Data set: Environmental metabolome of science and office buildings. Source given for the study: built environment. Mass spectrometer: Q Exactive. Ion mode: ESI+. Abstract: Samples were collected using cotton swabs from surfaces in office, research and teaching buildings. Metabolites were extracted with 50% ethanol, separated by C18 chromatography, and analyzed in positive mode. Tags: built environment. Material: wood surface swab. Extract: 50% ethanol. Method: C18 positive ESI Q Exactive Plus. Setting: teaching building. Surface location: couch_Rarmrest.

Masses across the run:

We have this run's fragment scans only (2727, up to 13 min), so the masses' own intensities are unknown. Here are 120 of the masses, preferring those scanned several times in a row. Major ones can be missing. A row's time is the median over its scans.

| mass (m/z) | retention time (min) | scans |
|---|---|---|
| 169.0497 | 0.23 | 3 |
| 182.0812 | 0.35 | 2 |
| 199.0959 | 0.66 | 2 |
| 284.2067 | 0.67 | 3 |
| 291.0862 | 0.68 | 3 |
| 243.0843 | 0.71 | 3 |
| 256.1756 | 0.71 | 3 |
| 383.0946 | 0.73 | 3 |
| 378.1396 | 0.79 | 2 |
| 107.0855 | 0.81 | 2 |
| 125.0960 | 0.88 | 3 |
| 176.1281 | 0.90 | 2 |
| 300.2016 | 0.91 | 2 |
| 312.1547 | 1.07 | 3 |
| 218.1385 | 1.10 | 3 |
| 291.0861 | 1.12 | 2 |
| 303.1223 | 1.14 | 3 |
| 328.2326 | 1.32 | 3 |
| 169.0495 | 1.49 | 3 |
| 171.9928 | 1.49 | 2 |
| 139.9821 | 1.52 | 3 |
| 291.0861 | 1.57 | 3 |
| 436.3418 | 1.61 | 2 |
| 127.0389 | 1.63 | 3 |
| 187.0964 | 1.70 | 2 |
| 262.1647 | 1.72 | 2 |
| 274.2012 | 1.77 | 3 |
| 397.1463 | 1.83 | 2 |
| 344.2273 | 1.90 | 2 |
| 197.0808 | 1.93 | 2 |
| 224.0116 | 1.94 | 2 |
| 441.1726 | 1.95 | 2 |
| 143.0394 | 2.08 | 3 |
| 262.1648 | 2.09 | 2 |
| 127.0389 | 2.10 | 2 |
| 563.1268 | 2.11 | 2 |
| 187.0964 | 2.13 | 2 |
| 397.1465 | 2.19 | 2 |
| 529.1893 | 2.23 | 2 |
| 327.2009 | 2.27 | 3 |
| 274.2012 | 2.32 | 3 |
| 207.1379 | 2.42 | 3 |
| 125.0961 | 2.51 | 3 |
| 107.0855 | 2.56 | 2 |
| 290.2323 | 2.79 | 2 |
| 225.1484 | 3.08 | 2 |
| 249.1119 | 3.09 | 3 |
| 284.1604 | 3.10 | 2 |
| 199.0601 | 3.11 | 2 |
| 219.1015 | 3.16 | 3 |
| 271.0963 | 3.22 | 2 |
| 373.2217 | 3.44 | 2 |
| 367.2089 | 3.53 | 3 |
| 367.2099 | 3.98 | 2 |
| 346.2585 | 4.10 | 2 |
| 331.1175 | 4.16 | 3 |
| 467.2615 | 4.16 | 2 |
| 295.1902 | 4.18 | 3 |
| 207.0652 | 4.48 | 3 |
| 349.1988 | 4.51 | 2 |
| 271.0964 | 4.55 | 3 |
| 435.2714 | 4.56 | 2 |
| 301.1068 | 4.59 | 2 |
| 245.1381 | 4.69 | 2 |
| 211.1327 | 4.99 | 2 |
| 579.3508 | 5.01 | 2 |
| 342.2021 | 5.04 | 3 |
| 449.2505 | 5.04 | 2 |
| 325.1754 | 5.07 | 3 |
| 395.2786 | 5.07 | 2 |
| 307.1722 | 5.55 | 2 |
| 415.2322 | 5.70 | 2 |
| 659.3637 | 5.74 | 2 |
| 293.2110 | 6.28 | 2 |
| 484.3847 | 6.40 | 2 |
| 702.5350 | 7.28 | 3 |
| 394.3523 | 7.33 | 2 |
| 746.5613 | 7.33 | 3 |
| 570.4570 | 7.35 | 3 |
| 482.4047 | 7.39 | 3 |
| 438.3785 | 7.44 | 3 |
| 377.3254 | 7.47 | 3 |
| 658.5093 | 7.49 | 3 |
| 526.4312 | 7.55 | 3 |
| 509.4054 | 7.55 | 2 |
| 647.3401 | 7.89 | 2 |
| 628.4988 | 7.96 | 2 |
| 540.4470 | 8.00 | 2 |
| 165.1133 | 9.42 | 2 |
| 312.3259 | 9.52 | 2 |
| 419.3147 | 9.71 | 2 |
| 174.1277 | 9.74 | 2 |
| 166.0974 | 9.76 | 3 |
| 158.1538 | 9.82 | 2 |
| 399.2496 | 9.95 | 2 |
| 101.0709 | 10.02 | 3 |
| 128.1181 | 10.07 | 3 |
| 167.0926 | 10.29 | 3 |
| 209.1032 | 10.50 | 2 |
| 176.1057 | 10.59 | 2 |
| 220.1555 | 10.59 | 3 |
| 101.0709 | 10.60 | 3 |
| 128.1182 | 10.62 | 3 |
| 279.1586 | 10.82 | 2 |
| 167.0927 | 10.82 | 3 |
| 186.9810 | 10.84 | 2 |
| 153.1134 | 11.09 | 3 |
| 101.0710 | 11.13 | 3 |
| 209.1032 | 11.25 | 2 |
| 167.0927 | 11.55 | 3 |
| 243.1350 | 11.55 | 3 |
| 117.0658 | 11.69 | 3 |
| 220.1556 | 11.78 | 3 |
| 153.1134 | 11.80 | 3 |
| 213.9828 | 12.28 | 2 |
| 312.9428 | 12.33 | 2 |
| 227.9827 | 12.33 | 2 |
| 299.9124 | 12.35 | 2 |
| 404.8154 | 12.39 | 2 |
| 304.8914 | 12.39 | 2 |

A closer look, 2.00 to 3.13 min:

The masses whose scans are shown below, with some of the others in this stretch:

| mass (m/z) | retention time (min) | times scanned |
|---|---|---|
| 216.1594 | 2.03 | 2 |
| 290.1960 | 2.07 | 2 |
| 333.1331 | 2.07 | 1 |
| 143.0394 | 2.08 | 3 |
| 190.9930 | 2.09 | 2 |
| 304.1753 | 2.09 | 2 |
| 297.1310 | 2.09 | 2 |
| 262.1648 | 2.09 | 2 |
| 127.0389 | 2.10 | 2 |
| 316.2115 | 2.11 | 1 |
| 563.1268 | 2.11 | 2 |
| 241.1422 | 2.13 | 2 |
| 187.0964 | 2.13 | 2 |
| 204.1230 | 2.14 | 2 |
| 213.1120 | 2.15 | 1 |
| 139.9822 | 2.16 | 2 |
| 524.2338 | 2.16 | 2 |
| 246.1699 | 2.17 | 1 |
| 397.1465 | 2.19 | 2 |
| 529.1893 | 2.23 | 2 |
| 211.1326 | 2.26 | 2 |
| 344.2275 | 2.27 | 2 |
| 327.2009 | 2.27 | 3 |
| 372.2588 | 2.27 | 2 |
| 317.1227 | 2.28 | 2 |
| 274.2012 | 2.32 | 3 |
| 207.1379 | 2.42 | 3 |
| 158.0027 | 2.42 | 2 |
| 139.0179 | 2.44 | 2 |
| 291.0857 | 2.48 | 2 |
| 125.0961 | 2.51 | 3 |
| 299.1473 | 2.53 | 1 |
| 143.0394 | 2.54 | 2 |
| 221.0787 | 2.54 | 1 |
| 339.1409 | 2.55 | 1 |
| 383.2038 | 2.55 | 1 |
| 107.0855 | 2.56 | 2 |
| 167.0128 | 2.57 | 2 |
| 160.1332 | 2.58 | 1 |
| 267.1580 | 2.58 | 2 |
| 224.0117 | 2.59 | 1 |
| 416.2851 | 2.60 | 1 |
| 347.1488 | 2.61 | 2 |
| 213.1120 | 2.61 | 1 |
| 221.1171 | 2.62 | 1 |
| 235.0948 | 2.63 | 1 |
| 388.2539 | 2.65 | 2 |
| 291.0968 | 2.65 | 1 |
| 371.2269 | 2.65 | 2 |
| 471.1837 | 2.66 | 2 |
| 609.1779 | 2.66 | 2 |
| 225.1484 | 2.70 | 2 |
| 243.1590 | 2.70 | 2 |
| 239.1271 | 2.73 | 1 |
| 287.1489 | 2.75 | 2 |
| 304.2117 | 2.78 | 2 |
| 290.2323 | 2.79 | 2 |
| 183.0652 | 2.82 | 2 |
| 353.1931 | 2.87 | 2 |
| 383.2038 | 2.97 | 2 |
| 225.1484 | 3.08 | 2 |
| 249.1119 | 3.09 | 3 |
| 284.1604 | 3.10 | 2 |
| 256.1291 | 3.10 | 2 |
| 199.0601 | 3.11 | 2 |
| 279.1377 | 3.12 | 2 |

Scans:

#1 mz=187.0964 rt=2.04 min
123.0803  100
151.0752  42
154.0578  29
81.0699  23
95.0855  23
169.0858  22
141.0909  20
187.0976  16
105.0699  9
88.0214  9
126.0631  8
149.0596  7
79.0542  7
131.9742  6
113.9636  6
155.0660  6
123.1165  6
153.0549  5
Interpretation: Ion formula C9H15O4+; adduct and structure open.
Fragment ions:
  m/z 187.0976 precursor
  m/z 169.0858 C9H13O3+ (loss of H2O)
  m/z 153.0549 C8H9O3+
  m/z 151.0752 C9H11O2+ (loss of 2 H2O)
  m/z 141.0909 C8H13O2+ (loss of CH2O2)
  m/z 123.0803 C8H11O+ (loss of CH2O2 + H2O)
  m/z 105.0699 C8H9+
  m/z 95.0855 C7H11+ (loss of C2H4O4)
  m/z 81.0699 C6H9+
  m/z 79.0542 C6H7+

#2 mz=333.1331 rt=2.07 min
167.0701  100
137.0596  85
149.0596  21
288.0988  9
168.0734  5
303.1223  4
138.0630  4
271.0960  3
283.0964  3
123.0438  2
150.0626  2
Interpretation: Ion formula C18H21O6+; adduct and structure open.
Fragment ions:
  m/z 303.1223 C17H19O5+ (loss of CH2O)
  m/z 167.0701 C9H11O3+
  m/z 149.0596 C9H9O2+
  m/z 137.0596 C8H9O2+

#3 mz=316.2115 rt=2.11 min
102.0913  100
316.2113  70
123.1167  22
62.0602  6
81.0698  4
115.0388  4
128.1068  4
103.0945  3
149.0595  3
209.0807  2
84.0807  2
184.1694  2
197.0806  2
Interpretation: Likely formula C16H29NO5 ([M+H]+, ion C16H30NO5+).
Fragment ions:
  m/z 316.2113 precursor
  m/z 123.1167 C9H15+
  m/z 102.0913 C5H12NO+
  m/z 81.0698 C6H9+
  m/z 62.0602 C2H8NO+
Candidates for C16H29NO5 [M+H]+, with the chance of each:
  COC(=O)CCC(=O)OCCN1C(C)(C)CC(O)CC1(C)C (11%)
  CC1(C)CC(OC(=O)CCCC(=O)O)CC(C)(C)N1CCO (in silico) (3%)
  COC(=O)CCC(=O)OC1CC(C)(C)N(CCO)C(C)(C)C1 (in silico) (3%)
  other (83%)

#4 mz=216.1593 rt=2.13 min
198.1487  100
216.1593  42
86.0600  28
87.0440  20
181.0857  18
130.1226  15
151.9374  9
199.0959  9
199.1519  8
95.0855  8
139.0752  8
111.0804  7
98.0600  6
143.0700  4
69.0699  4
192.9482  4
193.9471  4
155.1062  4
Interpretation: Ion formula C11H22NO3+; adduct and structure open.
Fragment ions:
  m/z 216.1593 precursor
  m/z 198.1487 C11H20NO2+ (loss of H2O)
  m/z 143.0700 C7H11O3+ (loss of C4H11N)
  m/z 139.0752 C8H11O2+
  m/z 130.1226 C7H16NO+ (loss of C4H6O2)
  m/z 111.0804 C7H11O+
  m/z 98.0600 C5H8NO+
  m/z 95.0855 C7H11+
  m/z 87.0440 C4H7O2+
  m/z 86.0600 C4H8NO+

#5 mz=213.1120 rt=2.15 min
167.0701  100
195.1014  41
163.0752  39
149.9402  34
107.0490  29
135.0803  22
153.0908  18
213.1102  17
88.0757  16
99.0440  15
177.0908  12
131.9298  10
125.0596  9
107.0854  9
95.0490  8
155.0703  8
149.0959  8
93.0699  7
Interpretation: Ion formula C11H17O4+; adduct and structure open.
Fragment ions:
  m/z 213.1102 precursor
  m/z 195.1014 C11H15O3+ (loss of H2O)
  m/z 177.0908 C11H13O2+ (loss of 2 H2O)
  m/z 167.0701 C9H11O3+ (loss of C2H6O)
  m/z 163.0752 C10H11O2+
  m/z 155.0703 C8H11O3+ (loss of C3H6O)
  m/z 153.0908 C9H13O2+ (loss of C2H4O2)
  m/z 149.0959 C10H13O+ (loss of CH2O2 + H2O)
  m/z 135.0803 C9H11O+ (loss of C2H6O3)
  m/z 125.0596 C7H9O2+ (loss of C4H8O2)
  m/z 107.0854 C8H11+
  m/z 107.0490 C7H7O+
  m/z 99.0440 C5H7O2+
  m/z 95.0490 C6H7O+
  m/z 93.0699 C7H9+

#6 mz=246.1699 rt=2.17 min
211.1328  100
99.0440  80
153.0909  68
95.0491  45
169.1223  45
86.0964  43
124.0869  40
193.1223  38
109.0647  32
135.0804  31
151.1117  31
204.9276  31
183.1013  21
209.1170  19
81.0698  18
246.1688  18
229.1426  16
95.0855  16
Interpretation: Ion formula C12H24NO4+; adduct and structure open.
Fragment ions:
  m/z 246.1688 precursor
  m/z 229.1426 C12H21O4+ (loss of NH3)
  m/z 211.1328 C12H19O3+ (loss of H2O + NH3)
  m/z 193.1223 C12H17O2+ (loss of 2 H2O + NH3)
  m/z 183.1013 C10H15O3+
  m/z 169.1223 C10H17O2+ (loss of C2H7NO2)
  m/z 153.0909 C9H13O2+
  m/z 151.1117 C10H15O+
  m/z 135.0804 C9H11O+
  m/z 109.0647 C7H9O+
  m/z 99.0440 C5H7O2+
  m/z 95.0855 C7H11+
  m/z 95.0491 C6H7O+
  m/z 81.0698 C6H9+

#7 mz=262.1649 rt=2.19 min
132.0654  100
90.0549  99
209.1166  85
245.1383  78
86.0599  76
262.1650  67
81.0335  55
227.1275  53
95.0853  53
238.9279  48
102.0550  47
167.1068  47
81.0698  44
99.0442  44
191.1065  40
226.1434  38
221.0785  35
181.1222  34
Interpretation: Ion formula C12H24NO5+; adduct and structure open.
Fragment ions:
  m/z 262.1650 precursor
  m/z 245.1383 C12H21O5+ (loss of NH3)
  m/z 227.1275 C12H19O4+ (loss of H2O + NH3)
  m/z 226.1434 C12H20NO3+ (loss of 2 H2O)
  m/z 209.1166 C12H17O3+ (loss of 2 H2O + NH3)
  m/z 191.1065 C12H15O2+
  m/z 181.1222 C11H17O2+
  m/z 167.1068 C10H15O2+
  m/z 99.0442 C5H7O2+
  m/z 95.0853 C7H11+
  m/z 81.0698 C6H9+
  m/z 81.0335 C5H5O+

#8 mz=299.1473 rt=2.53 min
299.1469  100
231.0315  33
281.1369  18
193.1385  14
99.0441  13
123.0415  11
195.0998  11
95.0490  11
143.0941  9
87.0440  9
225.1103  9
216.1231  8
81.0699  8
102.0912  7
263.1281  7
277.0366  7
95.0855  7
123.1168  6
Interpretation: Losses from the precursor: H2O to 281.1369. By mass alone: 123.1168 C9H15+, 102.0912 C5H12NO+, 99.0441 C5H7O2+, 95.0855 C7H11+, 95.0490 C6H7O+, 87.0440 C4H7O2+, 81.0699 C6H9+.

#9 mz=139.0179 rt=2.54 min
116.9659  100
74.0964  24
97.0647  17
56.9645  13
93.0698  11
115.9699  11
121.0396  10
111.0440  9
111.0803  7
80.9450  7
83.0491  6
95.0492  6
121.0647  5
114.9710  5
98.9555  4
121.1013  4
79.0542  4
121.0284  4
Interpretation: Unknown.

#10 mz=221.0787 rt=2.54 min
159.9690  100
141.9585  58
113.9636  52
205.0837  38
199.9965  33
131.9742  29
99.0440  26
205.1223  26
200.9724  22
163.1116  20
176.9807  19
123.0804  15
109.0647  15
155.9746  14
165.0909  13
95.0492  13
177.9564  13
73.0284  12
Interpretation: Tentative composition C10H14NaO4+. This scan alone may not settle the call. Much of the strong signal is not assigned to this ion.

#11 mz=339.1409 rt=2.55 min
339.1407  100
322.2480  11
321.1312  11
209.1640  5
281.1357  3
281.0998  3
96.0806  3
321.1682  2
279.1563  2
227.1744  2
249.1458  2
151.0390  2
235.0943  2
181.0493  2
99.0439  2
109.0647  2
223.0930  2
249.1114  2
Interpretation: Likely formula C15H24O7 ([M+Na]+, ion C15H24NaO7+).
Fragment ions:
  m/z 339.1407 precursor
  m/z 321.1312 C15H22NaO6+ (loss of H2O)
  m/z 281.1357 C13H22NaO5+ (loss of C2H2O2)
  m/z 281.0998 C12H18NaO6+ (loss of C3H6O)
  m/z 249.1458 C13H22NaO3+ (loss of C2H2O4)
  m/z 249.1114 C14H17O4+
  m/z 235.0943 C11H16NaO4+
  m/z 223.0930 C10H16NaO4+
  m/z 181.0493 C9H9O4+
  m/z 151.0390 C8H7O3+
  m/z 109.0647 C7H9O+
  m/z 99.0439 C5H7O2+

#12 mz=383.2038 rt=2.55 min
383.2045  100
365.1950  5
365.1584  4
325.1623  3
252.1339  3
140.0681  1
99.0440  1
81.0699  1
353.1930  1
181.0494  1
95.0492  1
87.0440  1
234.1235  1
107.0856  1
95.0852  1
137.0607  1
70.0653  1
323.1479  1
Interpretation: Losses from the precursor: CH2O to 353.1930. By mass alone: 107.0856 C8H11+, 99.0440 C5H7O2+, 95.0852 C7H11+, 95.0492 C6H7O+, 87.0440 C4H7O2+, 81.0699 C6H9+, 70.0653 C4H8N+.

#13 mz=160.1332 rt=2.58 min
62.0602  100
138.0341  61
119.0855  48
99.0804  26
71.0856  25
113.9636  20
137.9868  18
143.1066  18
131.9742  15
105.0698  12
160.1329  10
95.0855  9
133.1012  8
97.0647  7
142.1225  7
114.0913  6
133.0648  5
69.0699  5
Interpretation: Ion formula C8H18NO2+; adduct and structure open. Much of the strong signal is not assigned to this ion.

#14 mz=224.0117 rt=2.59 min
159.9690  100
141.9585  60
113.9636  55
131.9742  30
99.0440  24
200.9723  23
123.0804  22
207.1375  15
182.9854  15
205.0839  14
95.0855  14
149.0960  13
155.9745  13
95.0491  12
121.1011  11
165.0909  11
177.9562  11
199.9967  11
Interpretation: Reads as iron adduct ion (FeC7H10N3O2+).

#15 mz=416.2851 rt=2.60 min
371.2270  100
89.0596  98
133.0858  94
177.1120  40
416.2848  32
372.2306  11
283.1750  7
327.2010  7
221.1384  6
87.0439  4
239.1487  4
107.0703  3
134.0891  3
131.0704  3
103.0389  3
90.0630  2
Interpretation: Likely formula C18H38O9 ([M+NH4]+, ion C18H42NO9+). Class: Organooxygen compounds.
Fragment ions:
  m/z 416.2848 precursor
  m/z 371.2270 C16H35O9+ (loss of C2H7N)
  m/z 327.2010 C14H31O8+ (loss of C4H11NO)
  m/z 283.1750 C12H27O7+
  m/z 221.1384 C10H21O5+
  m/z 177.1120 C8H17O4+
  m/z 133.0858 C6H13O3+
  m/z 89.0596 C4H9O2+
  m/z 87.0439 C4H7O2+
Candidates for C18H38O9 [M+NH4]+, with the chance of each:
  3,6,9,12,15,18,21,24-octaoxahexacosan-1-ol, CCOCCOCCOCCOCCOCCOCCOCCOCCO (41%)
  other (59%)

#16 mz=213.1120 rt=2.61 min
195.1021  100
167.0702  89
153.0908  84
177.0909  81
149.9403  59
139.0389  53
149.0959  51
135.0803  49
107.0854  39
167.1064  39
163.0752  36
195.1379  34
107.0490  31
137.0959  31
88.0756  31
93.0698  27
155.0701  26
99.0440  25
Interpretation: Tentative composition C11H17O4+.
Fragment ions:
  m/z 195.1021 C11H15O3+ (loss of H2O)
  m/z 177.0909 C11H13O2+ (loss of 2 H2O)
  m/z 167.1064 C10H15O2+ (loss of CH2O2)
  m/z 167.0702 C9H11O3+ (loss of C2H6O)
  m/z 163.0752 C10H11O2+
  m/z 155.0701 C8H11O3+ (loss of C3H6O)
  m/z 153.0908 C9H13O2+ (loss of C2H4O2)
  m/z 149.0959 C10H13O+ (loss of CH2O2 + H2O)
  m/z 139.0389 C7H7O3+ (loss of C4H10O)
  m/z 137.0959 C9H13O+ (loss of C2H4O3)
  m/z 135.0803 C9H11O+ (loss of C2H6O3)
  m/z 107.0854 C8H11+
  m/z 107.0490 C7H7O+
  m/z 99.0440 C5H7O2+
  m/z 93.0698 C7H9+

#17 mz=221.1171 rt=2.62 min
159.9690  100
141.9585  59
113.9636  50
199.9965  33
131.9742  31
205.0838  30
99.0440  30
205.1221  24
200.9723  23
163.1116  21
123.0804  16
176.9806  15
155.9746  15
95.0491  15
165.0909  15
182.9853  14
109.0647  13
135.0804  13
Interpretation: Tentative composition C13H17O3+. This scan alone may not settle the call. Much of the strong signal is not assigned to this ion.

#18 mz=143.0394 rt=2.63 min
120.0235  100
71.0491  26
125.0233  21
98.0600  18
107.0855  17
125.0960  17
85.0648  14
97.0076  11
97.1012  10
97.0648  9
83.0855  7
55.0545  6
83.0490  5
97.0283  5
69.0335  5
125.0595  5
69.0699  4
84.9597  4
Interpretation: By mass alone: 98.0600 C5H8NO+, 97.0648 C6H9O+, 83.0490 C5H7O+, 71.0491 C4H7O+.

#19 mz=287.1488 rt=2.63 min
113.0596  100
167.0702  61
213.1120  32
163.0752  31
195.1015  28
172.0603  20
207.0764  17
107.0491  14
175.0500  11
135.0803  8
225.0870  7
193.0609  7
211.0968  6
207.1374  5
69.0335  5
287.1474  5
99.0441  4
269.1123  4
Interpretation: Tentative composition C14H23O6+.
Fragment ions:
  m/z 287.1474 precursor
  m/z 213.1120 C11H17O4+ (loss of C3H6O2)
  m/z 211.0968 C11H15O4+ (loss of C3H8O2)
  m/z 207.1374 C13H19O2+ (loss of CH4O4)
  m/z 195.1015 C11H15O3+ (loss of C3H8O3)
  m/z 167.0702 C9H11O3+
  m/z 135.0803 C9H11O+
  m/z 113.0596 C6H9O2+
  m/z 107.0491 C7H7O+
  m/z 99.0441 C5H7O2+
  m/z 69.0335 C4H5O+
Candidates for C14H22O6 [M+H]+, with the chance of each:
  C=C(C)C(=O)OCCOCCOCCOC(=O)C(=C)C (11%)
  other (89%)

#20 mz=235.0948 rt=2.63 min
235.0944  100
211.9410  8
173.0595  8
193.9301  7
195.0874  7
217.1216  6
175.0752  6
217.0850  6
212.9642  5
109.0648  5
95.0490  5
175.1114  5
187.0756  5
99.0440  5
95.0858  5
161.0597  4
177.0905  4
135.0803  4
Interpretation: Tentative composition C11H16NaO4+. Another ion of the same compound would help confirm this.
Fragment ions:
  m/z 235.0944 precursor
  m/z 177.0905 C11H13O2+
  m/z 175.0752 C11H11O2+
  m/z 161.0597 C10H9O2+
  m/z 135.0803 C9H11O+
  m/z 109.0648 C7H9O+
  m/z 99.0440 C5H7O2+
  m/z 95.0858 C7H11+
  m/z 95.0490 C6H7O+

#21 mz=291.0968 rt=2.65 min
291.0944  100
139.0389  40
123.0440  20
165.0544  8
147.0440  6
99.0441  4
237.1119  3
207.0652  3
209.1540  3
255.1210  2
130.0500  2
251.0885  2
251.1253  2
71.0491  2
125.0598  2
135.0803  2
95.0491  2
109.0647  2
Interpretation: Tentative formulas, best first: C14H15N2O5+ 0.18. By mass alone: 139.0389 C7H7O3+, 130.0500 C5H8NO3+, 123.0440 C7H7O2+, 99.0441 C5H7O2+, 71.0491 C4H7O+.

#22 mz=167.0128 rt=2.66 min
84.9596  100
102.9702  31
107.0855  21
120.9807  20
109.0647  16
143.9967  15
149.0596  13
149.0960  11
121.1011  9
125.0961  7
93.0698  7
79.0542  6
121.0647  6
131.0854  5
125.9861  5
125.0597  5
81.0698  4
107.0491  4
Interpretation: Reads as calcium adduct ion (CaC5H7N2O2+).

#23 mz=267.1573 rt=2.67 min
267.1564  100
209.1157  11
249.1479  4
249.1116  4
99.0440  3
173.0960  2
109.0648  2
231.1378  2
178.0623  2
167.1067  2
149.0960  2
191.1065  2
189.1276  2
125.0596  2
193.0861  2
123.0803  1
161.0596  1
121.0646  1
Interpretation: Tentative composition C13H24NaO4+. The call may need more than this one scan.

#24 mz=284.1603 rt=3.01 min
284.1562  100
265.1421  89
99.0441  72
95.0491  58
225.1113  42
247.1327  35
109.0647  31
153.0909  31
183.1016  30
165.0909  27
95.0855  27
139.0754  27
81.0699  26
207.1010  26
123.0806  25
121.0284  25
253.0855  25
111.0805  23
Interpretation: Tentative composition C13H22N3O4+. Another ion of the same compound would help confirm this.
Fragment ions:
  m/z 265.1421 C13H19N3O3+•
  m/z 225.1113 C12H17O4+ (loss of CH5N3)
  m/z 207.1010 C12H15O3+ (loss of CH7N3O)
  m/z 183.1016 C10H15O3+
  m/z 165.0909 C10H13O2+
  m/z 153.0909 C9H13O2+
  m/z 139.0754 C8H11O2+
  m/z 123.0806 C8H11O+
  m/z 121.0284 C7H5O2+
  m/z 111.0805 C7H11O+
  m/z 109.0647 C7H9O+
  m/z 99.0441 C5H7O2+
  m/z 95.0855 C7H11+
  m/z 95.0491 C6H7O+
  m/z 81.0699 C6H9+

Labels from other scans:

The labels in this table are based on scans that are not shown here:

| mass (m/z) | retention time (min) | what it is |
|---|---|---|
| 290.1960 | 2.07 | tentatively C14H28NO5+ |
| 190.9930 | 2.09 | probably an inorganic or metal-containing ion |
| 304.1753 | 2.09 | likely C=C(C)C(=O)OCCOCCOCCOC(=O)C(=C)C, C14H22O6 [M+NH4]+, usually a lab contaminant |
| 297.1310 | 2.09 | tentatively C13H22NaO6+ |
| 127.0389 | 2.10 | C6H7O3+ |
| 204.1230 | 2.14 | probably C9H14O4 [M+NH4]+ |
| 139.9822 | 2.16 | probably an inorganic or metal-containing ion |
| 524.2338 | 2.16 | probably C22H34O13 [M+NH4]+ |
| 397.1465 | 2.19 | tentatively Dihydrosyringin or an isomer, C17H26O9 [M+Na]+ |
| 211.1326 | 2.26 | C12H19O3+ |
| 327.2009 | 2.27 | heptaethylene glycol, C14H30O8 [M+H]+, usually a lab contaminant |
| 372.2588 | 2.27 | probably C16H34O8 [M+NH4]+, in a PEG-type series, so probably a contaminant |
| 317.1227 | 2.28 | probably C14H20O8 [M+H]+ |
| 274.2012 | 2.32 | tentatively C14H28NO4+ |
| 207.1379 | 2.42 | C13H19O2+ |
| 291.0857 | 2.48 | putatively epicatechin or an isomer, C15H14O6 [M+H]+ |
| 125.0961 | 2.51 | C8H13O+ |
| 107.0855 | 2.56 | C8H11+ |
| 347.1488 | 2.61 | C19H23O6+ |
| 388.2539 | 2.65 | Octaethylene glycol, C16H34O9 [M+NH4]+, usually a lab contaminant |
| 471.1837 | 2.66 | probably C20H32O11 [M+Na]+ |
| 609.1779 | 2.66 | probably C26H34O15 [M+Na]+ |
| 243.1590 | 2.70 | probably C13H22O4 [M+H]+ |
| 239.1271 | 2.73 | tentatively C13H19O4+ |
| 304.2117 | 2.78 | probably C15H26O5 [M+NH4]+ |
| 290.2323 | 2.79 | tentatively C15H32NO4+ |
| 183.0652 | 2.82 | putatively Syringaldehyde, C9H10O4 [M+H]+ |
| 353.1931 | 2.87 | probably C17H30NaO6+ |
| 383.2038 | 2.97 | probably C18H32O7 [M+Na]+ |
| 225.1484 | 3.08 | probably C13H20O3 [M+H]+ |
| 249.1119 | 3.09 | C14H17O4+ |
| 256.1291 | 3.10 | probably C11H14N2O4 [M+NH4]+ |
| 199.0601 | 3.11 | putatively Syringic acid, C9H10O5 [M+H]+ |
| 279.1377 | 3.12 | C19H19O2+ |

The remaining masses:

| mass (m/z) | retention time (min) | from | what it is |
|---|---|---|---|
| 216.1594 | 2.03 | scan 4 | C11H22NO3+ |
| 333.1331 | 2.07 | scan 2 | C18H21O6+ |
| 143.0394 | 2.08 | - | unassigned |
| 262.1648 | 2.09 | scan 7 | C12H24NO5+ |
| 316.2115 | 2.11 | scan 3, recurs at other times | probably C16H29NO5 [M+H]+ (perhaps background, or a peak's tail) |
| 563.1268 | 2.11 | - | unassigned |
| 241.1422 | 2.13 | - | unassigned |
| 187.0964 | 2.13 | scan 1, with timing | probably [M+H]+ of the molecule that gives 204.1230 (C9H14O4) |
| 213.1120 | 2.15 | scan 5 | C11H17O4+ |
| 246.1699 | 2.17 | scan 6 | C12H24NO4+ |
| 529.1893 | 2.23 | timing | probably [M+Na]+ of the molecule that gives 524.2338 (C22H34O13) |
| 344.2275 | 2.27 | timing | probably [M+NH4]+ of the molecule that gives 327.2009 (heptaethylene glycol), usually a lab contaminant |
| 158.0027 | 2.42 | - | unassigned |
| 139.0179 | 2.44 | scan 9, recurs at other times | unassigned (perhaps background, or a peak's tail) |
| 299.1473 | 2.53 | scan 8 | unassigned |
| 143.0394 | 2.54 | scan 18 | unassigned |
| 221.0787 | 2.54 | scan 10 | tentatively C10H14NaO4+ (the spectrum may be mixed) |
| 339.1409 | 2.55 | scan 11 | probably C15H24O7 [M+Na]+ |
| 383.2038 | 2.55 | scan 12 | unassigned |
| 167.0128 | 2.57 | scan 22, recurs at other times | probably a calcium adduct ion (perhaps background, or a peak's tail) |
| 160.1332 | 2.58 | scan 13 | probably C8H18NO2+ (the spectrum may be mixed) |
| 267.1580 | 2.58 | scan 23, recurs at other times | tentatively C13H24NaO4+ (perhaps background, or a peak's tail) |
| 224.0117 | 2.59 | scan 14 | probably an iron adduct ion |
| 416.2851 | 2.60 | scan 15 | probably C18H38O9 [M+NH4]+, in a PEG-type series, so probably a contaminant |
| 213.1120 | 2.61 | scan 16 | tentatively C11H17O4+ |
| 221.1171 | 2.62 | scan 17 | tentatively C13H17O3+ (the spectrum may be mixed) |
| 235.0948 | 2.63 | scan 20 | tentatively C11H16NaO4+ |
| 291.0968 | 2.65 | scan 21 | unassigned |
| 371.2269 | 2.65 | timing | probably [M+H]+ of the molecule that gives 388.2539 (Octaethylene glycol), usually a lab contaminant |
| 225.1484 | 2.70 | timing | probably [M+H-H2O]+ of the molecule that gives 243.1590 (C13H22O4) |
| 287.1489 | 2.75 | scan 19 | tentatively C14H23O6+ |
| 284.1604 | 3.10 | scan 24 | tentatively C13H22N3O4+ |

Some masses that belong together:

- At 2.14 min, 2 masses probably come from one molecule, C9H14O4: 204.1230 [M+NH4]+ and 187.0964 [M+H]+.
- At 2.16 min, 2 masses probably come from one molecule, C22H34O13: 524.2338 [M+NH4]+ and 529.1893 [M+Na]+.
- At 2.27 min, 2 masses probably come from one molecule, heptaethylene glycol (C14H30O8), usually a lab contaminant: 327.2009 [M+H]+ and 344.2275 [M+NH4]+.
- At 2.65 min, 2 masses probably come from one molecule, Octaethylene glycol (C16H34O9), usually a lab contaminant: 388.2539 [M+NH4]+ and 371.2269 [M+H]+.
- At 2.70 min, 2 masses probably come from one molecule, C13H22O4: 243.1590 [M+H]+ and 225.1484 [M+H-H2O]+.